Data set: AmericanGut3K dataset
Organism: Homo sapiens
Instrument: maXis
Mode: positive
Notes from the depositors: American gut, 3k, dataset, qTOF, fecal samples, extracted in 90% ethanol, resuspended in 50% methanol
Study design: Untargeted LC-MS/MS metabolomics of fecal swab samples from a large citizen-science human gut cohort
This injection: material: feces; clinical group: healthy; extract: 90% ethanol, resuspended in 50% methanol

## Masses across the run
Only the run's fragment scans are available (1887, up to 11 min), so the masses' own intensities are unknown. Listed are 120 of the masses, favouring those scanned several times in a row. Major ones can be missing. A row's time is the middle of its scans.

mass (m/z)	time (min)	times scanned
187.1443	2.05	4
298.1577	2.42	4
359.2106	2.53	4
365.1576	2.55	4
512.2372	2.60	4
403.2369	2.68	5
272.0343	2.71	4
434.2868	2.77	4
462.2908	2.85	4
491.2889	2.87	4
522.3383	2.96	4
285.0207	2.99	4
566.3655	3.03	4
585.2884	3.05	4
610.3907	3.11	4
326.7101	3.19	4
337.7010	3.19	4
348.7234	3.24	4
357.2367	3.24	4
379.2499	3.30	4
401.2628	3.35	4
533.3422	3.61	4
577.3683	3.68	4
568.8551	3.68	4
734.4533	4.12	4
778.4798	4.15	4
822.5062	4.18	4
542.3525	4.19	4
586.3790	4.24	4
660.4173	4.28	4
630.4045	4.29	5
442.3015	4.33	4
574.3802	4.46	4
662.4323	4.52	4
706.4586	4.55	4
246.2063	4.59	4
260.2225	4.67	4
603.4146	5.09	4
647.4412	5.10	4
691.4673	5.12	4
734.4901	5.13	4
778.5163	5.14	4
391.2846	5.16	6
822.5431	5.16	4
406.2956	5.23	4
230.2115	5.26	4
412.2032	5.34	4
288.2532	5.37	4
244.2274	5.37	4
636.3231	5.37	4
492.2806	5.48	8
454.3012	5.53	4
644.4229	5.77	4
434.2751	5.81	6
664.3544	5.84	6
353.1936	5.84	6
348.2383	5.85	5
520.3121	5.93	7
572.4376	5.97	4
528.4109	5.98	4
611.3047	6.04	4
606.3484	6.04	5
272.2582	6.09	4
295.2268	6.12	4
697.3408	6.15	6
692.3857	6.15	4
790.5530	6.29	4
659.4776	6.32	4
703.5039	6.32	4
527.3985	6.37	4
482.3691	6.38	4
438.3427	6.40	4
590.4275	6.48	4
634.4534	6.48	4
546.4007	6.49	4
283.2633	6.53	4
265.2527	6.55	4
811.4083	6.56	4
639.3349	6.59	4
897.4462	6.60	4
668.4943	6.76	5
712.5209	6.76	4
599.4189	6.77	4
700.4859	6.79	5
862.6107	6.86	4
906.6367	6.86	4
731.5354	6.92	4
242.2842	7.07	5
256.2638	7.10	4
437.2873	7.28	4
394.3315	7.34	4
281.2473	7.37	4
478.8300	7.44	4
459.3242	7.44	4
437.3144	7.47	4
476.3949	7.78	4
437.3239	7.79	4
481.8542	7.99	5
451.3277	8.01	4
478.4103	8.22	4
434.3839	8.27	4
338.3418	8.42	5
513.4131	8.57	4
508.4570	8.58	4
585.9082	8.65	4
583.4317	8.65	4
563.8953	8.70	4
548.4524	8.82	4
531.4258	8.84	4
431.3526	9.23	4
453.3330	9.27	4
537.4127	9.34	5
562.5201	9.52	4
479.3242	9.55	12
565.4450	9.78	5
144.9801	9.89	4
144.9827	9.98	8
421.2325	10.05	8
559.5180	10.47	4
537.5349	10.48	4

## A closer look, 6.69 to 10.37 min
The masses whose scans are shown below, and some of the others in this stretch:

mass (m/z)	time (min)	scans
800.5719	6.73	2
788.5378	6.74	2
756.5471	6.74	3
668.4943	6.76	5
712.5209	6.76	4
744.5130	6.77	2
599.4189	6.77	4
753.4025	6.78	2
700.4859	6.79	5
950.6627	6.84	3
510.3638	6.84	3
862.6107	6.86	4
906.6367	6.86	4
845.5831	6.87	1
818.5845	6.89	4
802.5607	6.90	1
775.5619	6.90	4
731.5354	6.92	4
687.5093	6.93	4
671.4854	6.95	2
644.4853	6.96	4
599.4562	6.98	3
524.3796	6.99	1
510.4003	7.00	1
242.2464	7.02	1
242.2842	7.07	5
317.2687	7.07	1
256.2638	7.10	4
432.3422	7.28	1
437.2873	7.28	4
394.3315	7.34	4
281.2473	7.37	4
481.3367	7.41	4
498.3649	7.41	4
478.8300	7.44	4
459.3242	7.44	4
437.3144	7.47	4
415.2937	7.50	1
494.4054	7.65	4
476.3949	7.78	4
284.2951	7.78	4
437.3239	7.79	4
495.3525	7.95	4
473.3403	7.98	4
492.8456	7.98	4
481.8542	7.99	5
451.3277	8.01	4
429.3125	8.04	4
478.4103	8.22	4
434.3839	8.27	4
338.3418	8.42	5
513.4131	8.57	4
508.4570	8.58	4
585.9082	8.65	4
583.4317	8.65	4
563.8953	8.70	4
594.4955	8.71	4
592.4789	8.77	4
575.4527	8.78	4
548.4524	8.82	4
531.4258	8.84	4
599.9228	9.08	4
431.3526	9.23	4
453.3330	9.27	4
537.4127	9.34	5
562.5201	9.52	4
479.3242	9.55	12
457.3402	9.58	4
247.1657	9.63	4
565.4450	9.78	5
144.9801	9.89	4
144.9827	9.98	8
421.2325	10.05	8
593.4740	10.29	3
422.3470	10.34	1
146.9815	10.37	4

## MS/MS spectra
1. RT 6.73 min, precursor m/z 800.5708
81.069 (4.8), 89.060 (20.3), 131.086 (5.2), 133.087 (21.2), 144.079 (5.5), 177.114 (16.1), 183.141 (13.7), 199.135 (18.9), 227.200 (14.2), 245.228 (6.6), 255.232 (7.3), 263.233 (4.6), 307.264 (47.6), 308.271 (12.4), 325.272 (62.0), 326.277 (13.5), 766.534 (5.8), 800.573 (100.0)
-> Best ion formula, uncertain: C48H79O9+. What was isolated is the M+1 isotope of that ion. Estimated probability 0.62.

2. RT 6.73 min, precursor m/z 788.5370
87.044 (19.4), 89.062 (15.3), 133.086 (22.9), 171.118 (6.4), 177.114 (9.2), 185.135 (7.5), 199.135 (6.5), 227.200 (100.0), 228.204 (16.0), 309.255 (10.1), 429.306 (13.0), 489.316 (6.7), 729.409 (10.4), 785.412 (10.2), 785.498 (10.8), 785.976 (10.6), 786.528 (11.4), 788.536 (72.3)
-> [M+NH4]+ of C38H74O15; a weak lead is CCCCCCCCCCCC(=O)OCCOCCOCCOCCOCCOCCOCCOCCOCCOCCOCCOCCOC(C)=O or something close to it. This scan alone may not settle the call. Estimated probability 0.66.
Fragment ions:
- 87.044 C4H7O2+
- 227.200 C14H27O2+
- 309.255 C23H33+
- 788.536 C38H78NO15+ precursor

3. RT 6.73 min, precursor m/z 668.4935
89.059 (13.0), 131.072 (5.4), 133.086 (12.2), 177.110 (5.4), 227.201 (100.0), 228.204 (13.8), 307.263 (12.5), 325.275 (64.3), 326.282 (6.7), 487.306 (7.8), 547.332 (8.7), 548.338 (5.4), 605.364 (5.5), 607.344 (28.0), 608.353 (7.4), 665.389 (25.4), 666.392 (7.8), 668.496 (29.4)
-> Best ion formula, uncertain: C34H70NO11+. The call may need more than this one scan. Estimated probability 0.62.
Fragment ions:
- 89.059 C4H9O2+
- 227.201 C14H27O2+
- 307.263 C20H35O2+
- 325.275 C23H35N+•
- 668.496 C34H70NO11+ precursor

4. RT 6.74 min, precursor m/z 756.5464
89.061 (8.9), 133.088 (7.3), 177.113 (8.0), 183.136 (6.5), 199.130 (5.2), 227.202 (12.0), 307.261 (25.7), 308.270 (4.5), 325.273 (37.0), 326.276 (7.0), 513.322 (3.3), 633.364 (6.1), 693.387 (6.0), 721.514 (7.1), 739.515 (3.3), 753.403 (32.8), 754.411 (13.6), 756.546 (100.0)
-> C38H78NO13+; most likely C38H74O13 as [M+NH4]+. No structure assigned.

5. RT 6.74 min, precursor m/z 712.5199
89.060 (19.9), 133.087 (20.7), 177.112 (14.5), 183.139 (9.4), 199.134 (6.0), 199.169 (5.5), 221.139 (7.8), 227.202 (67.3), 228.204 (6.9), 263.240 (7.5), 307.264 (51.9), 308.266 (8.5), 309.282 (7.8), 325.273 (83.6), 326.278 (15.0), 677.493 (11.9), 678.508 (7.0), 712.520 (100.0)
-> C36H74NO12+; most likely C36H70O12 as [M+NH4]+. No structure assigned. This scan alone may not settle the call. Estimated probability 0.72.
Fragment ions:
- 89.060 C4H9O2+
- 199.169 C12H23O2+
- 221.139 C10H21O5+
- 307.264 C20H35O2+
- 325.273 C20H37O3+
- 712.520 C36H74NO12+ precursor

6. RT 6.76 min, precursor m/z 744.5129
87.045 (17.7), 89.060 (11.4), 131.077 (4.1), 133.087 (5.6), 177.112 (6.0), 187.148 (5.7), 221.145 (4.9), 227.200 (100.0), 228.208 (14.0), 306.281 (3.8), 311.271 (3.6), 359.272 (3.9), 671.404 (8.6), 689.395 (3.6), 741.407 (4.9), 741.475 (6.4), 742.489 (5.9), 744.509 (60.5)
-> [M+NH4]+ of C36H70O14; a weak lead is CCCCCCCCCCCC(=O)OCCOCCOCCOCCOCCOCCOCCOCCOCCOCCOCCOC(C)=O or something close to it. Estimated probability 0.67. Likely class: Fatty Acyls.
Fragment ions:
- 89.060 C4H9O2+
- 187.148 C14H19+
- 227.200 C14H27O2+
- 744.509 C36H74NO14+ precursor

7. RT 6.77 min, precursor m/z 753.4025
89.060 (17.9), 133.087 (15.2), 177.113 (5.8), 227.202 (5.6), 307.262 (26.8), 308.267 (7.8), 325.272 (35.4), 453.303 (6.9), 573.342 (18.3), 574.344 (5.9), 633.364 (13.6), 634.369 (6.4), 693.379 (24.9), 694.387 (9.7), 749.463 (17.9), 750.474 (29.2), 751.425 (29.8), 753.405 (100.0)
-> Neutral losses: C2H4O2 to 693.379. Fragments with one fitting formula: 89.060 C4H9O2+. Often a marker: 89.060 (polyethylene glycol unit); isomers are possible.

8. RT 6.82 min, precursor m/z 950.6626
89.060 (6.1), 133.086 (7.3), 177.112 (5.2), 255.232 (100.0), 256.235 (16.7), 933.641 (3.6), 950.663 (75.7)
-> Likely CCCCCCCCCCCCCC(=O)OCCOCCOCCOCCOCCOCCOCCOCCOCCOCCOCCOCCOCCOCCOCCOCCO or a close isomer (C46H92O18, [M+NH4]+). Estimated probability 0.73. Likely class: Fatty Acyls.
Fragment ions:
- 89.060 C4H9O2+
- 255.232 C16H31O2+
- 950.663 C46H96NO18+ precursor

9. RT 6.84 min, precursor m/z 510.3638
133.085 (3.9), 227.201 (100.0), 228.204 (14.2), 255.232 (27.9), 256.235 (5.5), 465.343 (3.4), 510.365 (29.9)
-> Best ion formula, uncertain: C25H52NO9+. Estimated probability 0.66.
Fragment ions:
- 227.201 C14H27O2+
- 255.232 C16H31O2+
- 510.365 C25H52NO9+ precursor
Possible structures for C25H48O9 [M+NH4]+ (probability):
- CCCCCCCCCCCC(=O)OCCOCCOCCOCCOCCOCC(=O)OC (0.42)
- CCCCCCCCCCCC(=O)OCCOCCOCCOCCOCCOCCC(=O)O (0.12)
- something else (0.46)

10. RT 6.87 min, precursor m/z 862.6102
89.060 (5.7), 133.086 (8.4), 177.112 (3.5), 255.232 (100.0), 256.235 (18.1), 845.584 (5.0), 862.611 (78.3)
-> Likely CCCCCCCCCCCCCC(=O)OCCOCCOCCOCCOCCOCCOCCOCCOCCOCCOCCOCCOCCOCCO or a close isomer (C42H84O16, [M+NH4]+). Estimated probability 0.78. Likely class: Fatty Acyls.
Fragment ions:
- 89.060 C4H9O2+
- 255.232 C16H31O2+
- 845.584 C42H85O16+
- 862.611 C42H88NO16+ precursor

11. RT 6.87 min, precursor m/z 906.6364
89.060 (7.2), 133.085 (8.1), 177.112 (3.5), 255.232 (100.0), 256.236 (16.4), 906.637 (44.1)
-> Likely CCCCCCCCCCCCCC(=O)OCCOCCOCCOCCOCCOCCOCCOCCOCCOCCOCCOCCOCCOCCOCCO or a close isomer (C44H88O17, [M+NH4]+). Estimated probability 0.78.
Fragment ions:
- 89.060 C4H9O2+
- 255.232 C16H31O2+
- 906.637 C44H92NO17+ precursor

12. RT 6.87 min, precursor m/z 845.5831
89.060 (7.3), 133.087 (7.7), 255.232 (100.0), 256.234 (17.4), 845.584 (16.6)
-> Appears at about the same time as scan 10, and the two masses fit one molecule, C42H84O16, as [M+NH4]+ there and [M+H]+ here. [M+H]+ of C42H84O16; a weak lead is CCCCCCCCCCCCCC(=O)OCCOCCOCCOCCOCCOCCOCCOCCOCCOCCOCCOCCOCCOCCO or something close to it. Estimated probability 0.62.
Fragment ions:
- 89.060 C4H9O2+
- 255.232 C16H31O2+
- 845.584 C42H85O16+ precursor

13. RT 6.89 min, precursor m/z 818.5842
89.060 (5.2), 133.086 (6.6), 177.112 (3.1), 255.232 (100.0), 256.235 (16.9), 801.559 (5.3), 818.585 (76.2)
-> Likely CCCCCCCCCCCCCC(=O)OCCOCCOCCOCCOCCOCCOCCOCCOCCOCCOCCOCCOCCO or a close isomer (C40H80O15, [M+NH4]+). Estimated probability 0.78. Likely class: Fatty Acyls.
Fragment ions:
- 89.060 C4H9O2+
- 255.232 C16H31O2+
- 801.559 C40H81O15+
- 818.585 C40H84NO15+ precursor

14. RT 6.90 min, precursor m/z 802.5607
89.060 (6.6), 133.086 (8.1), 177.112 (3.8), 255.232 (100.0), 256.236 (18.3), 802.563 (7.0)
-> Fragments with one fitting formula: 89.060 C4H9O2+.

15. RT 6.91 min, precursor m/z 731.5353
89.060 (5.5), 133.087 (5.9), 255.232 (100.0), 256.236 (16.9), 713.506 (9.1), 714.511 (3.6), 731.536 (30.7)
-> Fragments with one fitting formula: 89.060 C4H9O2+.

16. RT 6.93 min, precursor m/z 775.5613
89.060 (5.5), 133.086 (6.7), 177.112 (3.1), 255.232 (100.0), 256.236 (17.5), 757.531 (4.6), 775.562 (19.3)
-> Fragments with one fitting formula: 89.060 C4H9O2+.

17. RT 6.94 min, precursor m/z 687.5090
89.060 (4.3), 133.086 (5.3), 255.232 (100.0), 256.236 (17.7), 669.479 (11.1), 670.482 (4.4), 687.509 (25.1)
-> Best ion formula, uncertain: C35H73O12+. Estimated probability 0.72. Likely class: Organooxygen compounds. What was isolated is the M+2 isotope of that ion.

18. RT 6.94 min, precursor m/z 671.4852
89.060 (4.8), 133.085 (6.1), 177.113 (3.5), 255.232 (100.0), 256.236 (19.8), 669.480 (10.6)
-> Best ion formula, uncertain: C36H72KO8+. Estimated probability 0.70.
Fragment ions:
- 255.232 C16H31O2+
Possible structures for C36H72O8 [M+K]+ (probability):
- CCCCCCCCCCCCCC(=O)OCCOCCOCCOCCOCCOCCOCCCCCCCCCC (in silico) (0.17)
- something else (0.83)

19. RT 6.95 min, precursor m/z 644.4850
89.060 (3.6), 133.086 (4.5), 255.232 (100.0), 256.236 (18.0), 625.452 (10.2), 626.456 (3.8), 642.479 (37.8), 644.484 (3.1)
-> Best ion formula, uncertain: C34H71KNO7+. Another ion of the same compound would help confirm this. Estimated probability 0.59.
Fragment ions:
- 255.232 C16H31O2+

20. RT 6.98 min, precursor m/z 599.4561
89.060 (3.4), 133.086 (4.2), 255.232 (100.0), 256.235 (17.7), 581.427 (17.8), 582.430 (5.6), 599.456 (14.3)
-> Best ion formula, uncertain: C31H65O10+. What was isolated is the M+2 isotope of that ion. Estimated probability 0.56.

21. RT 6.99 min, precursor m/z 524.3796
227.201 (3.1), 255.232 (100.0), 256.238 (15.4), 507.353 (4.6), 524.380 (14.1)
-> C26H54NO9+; most likely C26H50O9 as [M+NH4]+. No structure assigned. This scan alone may not settle the call. Estimated probability 0.88.
Fragment ions:
- 255.232 C16H31O2+
- 507.353 C26H51O9+
- 524.380 C26H54NO9+ precursor
Possible structures for C26H50O9 [M+NH4]+ (probability):
- CCCCCCCCCCCC(=O)OCCOCCOCCOCCOCCOCC(=O)OCC (in silico) (0.08)
- CCCCCCCCCCCC(=O)OCCOCCOCCOCCOCCOCCOC(C)=O (0.03)
- CCCCCCCCCCCC(=O)OCCOCCOCCOCCOCCOCCC(=O)OC (0.03)
- something else (0.86)

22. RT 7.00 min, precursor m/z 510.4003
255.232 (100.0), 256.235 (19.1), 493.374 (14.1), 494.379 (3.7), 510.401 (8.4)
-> [M+NH4]+ of C26H52O8; a weak lead is CCCCCCCCCCCCCC(=O)OCCOCCOCCOCCOCCOCCO or something close to it. Estimated probability 0.60. Likely class: Fatty Acyls.
Fragment ions:
- 255.232 C16H31O2+
- 493.374 C26H53O8+
- 510.401 C26H56NO8+ precursor

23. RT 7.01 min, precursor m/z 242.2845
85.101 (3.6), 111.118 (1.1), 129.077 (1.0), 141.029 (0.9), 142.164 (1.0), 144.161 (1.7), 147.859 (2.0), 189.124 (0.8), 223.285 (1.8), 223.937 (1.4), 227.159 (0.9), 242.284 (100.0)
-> The ion is C16H36N+.

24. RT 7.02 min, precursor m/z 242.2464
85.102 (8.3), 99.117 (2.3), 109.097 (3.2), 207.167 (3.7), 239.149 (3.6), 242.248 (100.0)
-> Best ion formula, uncertain: C15H32NO+. This scan alone may not settle the call.

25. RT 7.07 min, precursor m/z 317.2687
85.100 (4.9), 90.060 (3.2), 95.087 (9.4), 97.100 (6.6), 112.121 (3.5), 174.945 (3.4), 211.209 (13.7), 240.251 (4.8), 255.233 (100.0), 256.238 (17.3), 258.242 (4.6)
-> The ion is C18H37O4+. This scan alone may not settle the call.

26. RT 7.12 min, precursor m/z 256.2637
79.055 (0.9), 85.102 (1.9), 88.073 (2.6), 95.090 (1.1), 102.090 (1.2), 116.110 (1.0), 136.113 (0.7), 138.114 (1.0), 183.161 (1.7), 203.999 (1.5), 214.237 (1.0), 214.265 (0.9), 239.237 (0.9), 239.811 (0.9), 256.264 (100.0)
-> The ion is C16H34NO+.

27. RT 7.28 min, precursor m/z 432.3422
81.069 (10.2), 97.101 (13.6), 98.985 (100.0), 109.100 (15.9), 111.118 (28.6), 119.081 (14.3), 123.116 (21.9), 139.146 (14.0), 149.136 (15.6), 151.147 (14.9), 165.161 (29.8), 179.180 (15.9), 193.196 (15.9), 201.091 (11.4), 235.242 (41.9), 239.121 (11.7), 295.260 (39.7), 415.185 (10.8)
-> Fragments with one fitting formula: 123.116 C9H15+, 119.081 C4H11N2O2+, 97.101 C7H13+.

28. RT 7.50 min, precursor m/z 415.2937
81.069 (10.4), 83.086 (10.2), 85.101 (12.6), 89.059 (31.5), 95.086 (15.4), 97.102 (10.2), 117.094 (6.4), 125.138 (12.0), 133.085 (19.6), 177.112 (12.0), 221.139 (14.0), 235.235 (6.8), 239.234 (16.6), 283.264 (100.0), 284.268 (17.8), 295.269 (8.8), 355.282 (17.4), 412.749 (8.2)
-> Fragments with one fitting formula: 97.102 C7H13+, 95.086 C7H11+, 89.059 C4H9O2+, 85.101 C6H13+, 83.086 C6H11+, 81.069 C6H9+. Often a marker: 89.059 (polyethylene glycol unit); isomers are possible.

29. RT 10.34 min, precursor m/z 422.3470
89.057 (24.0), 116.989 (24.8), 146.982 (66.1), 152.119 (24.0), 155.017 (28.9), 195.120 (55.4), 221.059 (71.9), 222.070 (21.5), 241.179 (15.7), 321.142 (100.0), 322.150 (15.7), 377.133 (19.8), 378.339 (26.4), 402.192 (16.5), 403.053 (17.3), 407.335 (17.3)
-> Best ion formula, uncertain: C22H48NO6+. The call may need more than this one scan.

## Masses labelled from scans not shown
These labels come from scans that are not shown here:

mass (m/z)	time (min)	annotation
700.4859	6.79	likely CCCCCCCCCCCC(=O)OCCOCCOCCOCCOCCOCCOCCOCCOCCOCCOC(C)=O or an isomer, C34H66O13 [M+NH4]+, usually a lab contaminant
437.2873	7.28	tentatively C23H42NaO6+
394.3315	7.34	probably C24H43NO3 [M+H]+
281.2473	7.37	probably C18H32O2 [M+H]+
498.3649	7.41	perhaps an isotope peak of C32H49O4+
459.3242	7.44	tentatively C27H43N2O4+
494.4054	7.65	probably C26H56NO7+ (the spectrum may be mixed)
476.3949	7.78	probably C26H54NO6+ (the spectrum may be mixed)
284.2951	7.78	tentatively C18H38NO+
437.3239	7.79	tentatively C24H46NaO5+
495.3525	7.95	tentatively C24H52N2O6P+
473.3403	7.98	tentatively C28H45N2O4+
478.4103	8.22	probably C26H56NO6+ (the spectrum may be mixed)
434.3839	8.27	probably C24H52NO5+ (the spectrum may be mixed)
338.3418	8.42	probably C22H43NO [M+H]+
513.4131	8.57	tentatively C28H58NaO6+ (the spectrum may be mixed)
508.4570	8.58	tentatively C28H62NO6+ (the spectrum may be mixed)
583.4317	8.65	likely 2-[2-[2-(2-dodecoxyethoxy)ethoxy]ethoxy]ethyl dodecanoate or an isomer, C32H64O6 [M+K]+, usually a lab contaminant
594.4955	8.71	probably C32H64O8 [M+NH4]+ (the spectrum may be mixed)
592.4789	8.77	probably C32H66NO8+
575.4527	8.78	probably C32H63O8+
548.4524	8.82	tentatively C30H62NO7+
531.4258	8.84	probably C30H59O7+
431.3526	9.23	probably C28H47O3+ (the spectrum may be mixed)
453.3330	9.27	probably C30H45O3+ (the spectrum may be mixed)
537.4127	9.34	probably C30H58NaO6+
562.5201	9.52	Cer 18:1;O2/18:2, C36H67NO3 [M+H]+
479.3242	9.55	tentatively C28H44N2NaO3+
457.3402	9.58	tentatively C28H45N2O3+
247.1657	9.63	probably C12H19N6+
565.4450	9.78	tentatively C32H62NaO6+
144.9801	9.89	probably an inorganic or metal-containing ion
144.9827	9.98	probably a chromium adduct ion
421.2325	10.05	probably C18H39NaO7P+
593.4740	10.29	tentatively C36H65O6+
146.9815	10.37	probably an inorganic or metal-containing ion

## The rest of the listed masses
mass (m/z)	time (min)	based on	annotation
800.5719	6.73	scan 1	perhaps an isotope peak of C48H79O9+
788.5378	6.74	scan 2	tentatively CCCCCCCCCCCC(=O)OCCOCCOCCOCCOCCOCCOCCOCCOCCOCCOCCOCCOC(C)=O or an isomer, C38H74O15 [M+NH4]+, usually a lab contaminant
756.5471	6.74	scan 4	probably C38H74O13 [M+NH4]+
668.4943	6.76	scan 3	tentatively C34H70NO11+
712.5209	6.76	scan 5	probably C36H70O12 [M+NH4]+
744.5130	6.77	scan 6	tentatively CCCCCCCCCCCC(=O)OCCOCCOCCOCCOCCOCCOCCOCCOCCOCCOCCOC(C)=O or an isomer, C36H70O14 [M+NH4]+, usually a lab contaminant
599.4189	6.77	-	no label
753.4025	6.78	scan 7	no label
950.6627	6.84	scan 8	likely CCCCCCCCCCCCCC(=O)OCCOCCOCCOCCOCCOCCOCCOCCOCCOCCOCCOCCOCCOCCOCCOCCO or an isomer, C46H92O18 [M+NH4]+, usually a lab contaminant
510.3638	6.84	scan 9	tentatively C25H52NO9+
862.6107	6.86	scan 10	likely CCCCCCCCCCCCCC(=O)OCCOCCOCCOCCOCCOCCOCCOCCOCCOCCOCCOCCOCCOCCO or an isomer, C42H84O16 [M+NH4]+, usually a lab contaminant
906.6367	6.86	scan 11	likely CCCCCCCCCCCCCC(=O)OCCOCCOCCOCCOCCOCCOCCOCCOCCOCCOCCOCCOCCOCCOCCO or an isomer, C44H88O17 [M+NH4]+, usually a lab contaminant
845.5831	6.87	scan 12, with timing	probably [M+H]+ of the molecule that gives 862.6107 (C42H84O16), usually a lab contaminant
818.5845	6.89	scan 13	likely CCCCCCCCCCCCCC(=O)OCCOCCOCCOCCOCCOCCOCCOCCOCCOCCOCCOCCOCCO or an isomer, C40H80O15 [M+NH4]+, usually a lab contaminant
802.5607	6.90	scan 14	no label
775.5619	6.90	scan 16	no label
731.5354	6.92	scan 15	no label
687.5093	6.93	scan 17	perhaps an isotope peak of C35H73O12+
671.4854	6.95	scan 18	tentatively C36H72KO8+
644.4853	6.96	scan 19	tentatively C34H71KNO7+
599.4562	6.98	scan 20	perhaps an isotope peak of C31H65O10+
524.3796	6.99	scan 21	probably C26H50O9 [M+NH4]+
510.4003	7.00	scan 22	tentatively CCCCCCCCCCCCCC(=O)OCCOCCOCCOCCOCCOCCO or an isomer, C26H52O8 [M+NH4]+, usually a lab contaminant
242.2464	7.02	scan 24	tentatively C15H32NO+
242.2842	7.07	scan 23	probably C16H36N+
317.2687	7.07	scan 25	probably C18H37O4+
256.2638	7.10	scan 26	probably C16H34NO+
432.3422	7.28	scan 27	no label
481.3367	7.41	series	probably an ethoxylated polymer, one of a series with steps of C2H4O
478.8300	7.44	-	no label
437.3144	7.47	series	probably an ethoxylated polymer, one of a series with steps of C2H4O
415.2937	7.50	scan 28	no label
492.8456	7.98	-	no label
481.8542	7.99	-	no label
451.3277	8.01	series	probably an ethoxylated polymer, one of a series with steps of C2H4O
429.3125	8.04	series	probably an ethoxylated polymer, one of a series with steps of C2H4O
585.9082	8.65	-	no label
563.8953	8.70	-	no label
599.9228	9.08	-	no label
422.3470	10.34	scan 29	tentatively C22H48NO6+

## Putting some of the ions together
- At 6.86 min, 2 masses probably come from one molecule, likely CCCCCCCCCCCCCC(=O)OCCOCCOCCOCCOCCOCCOCCOCCOCCOCCOCCOCCOCCOCCO or an isomer (C42H84O16), usually a lab contaminant: 862.6107 [M+NH4]+ and 845.5831 [M+H]+.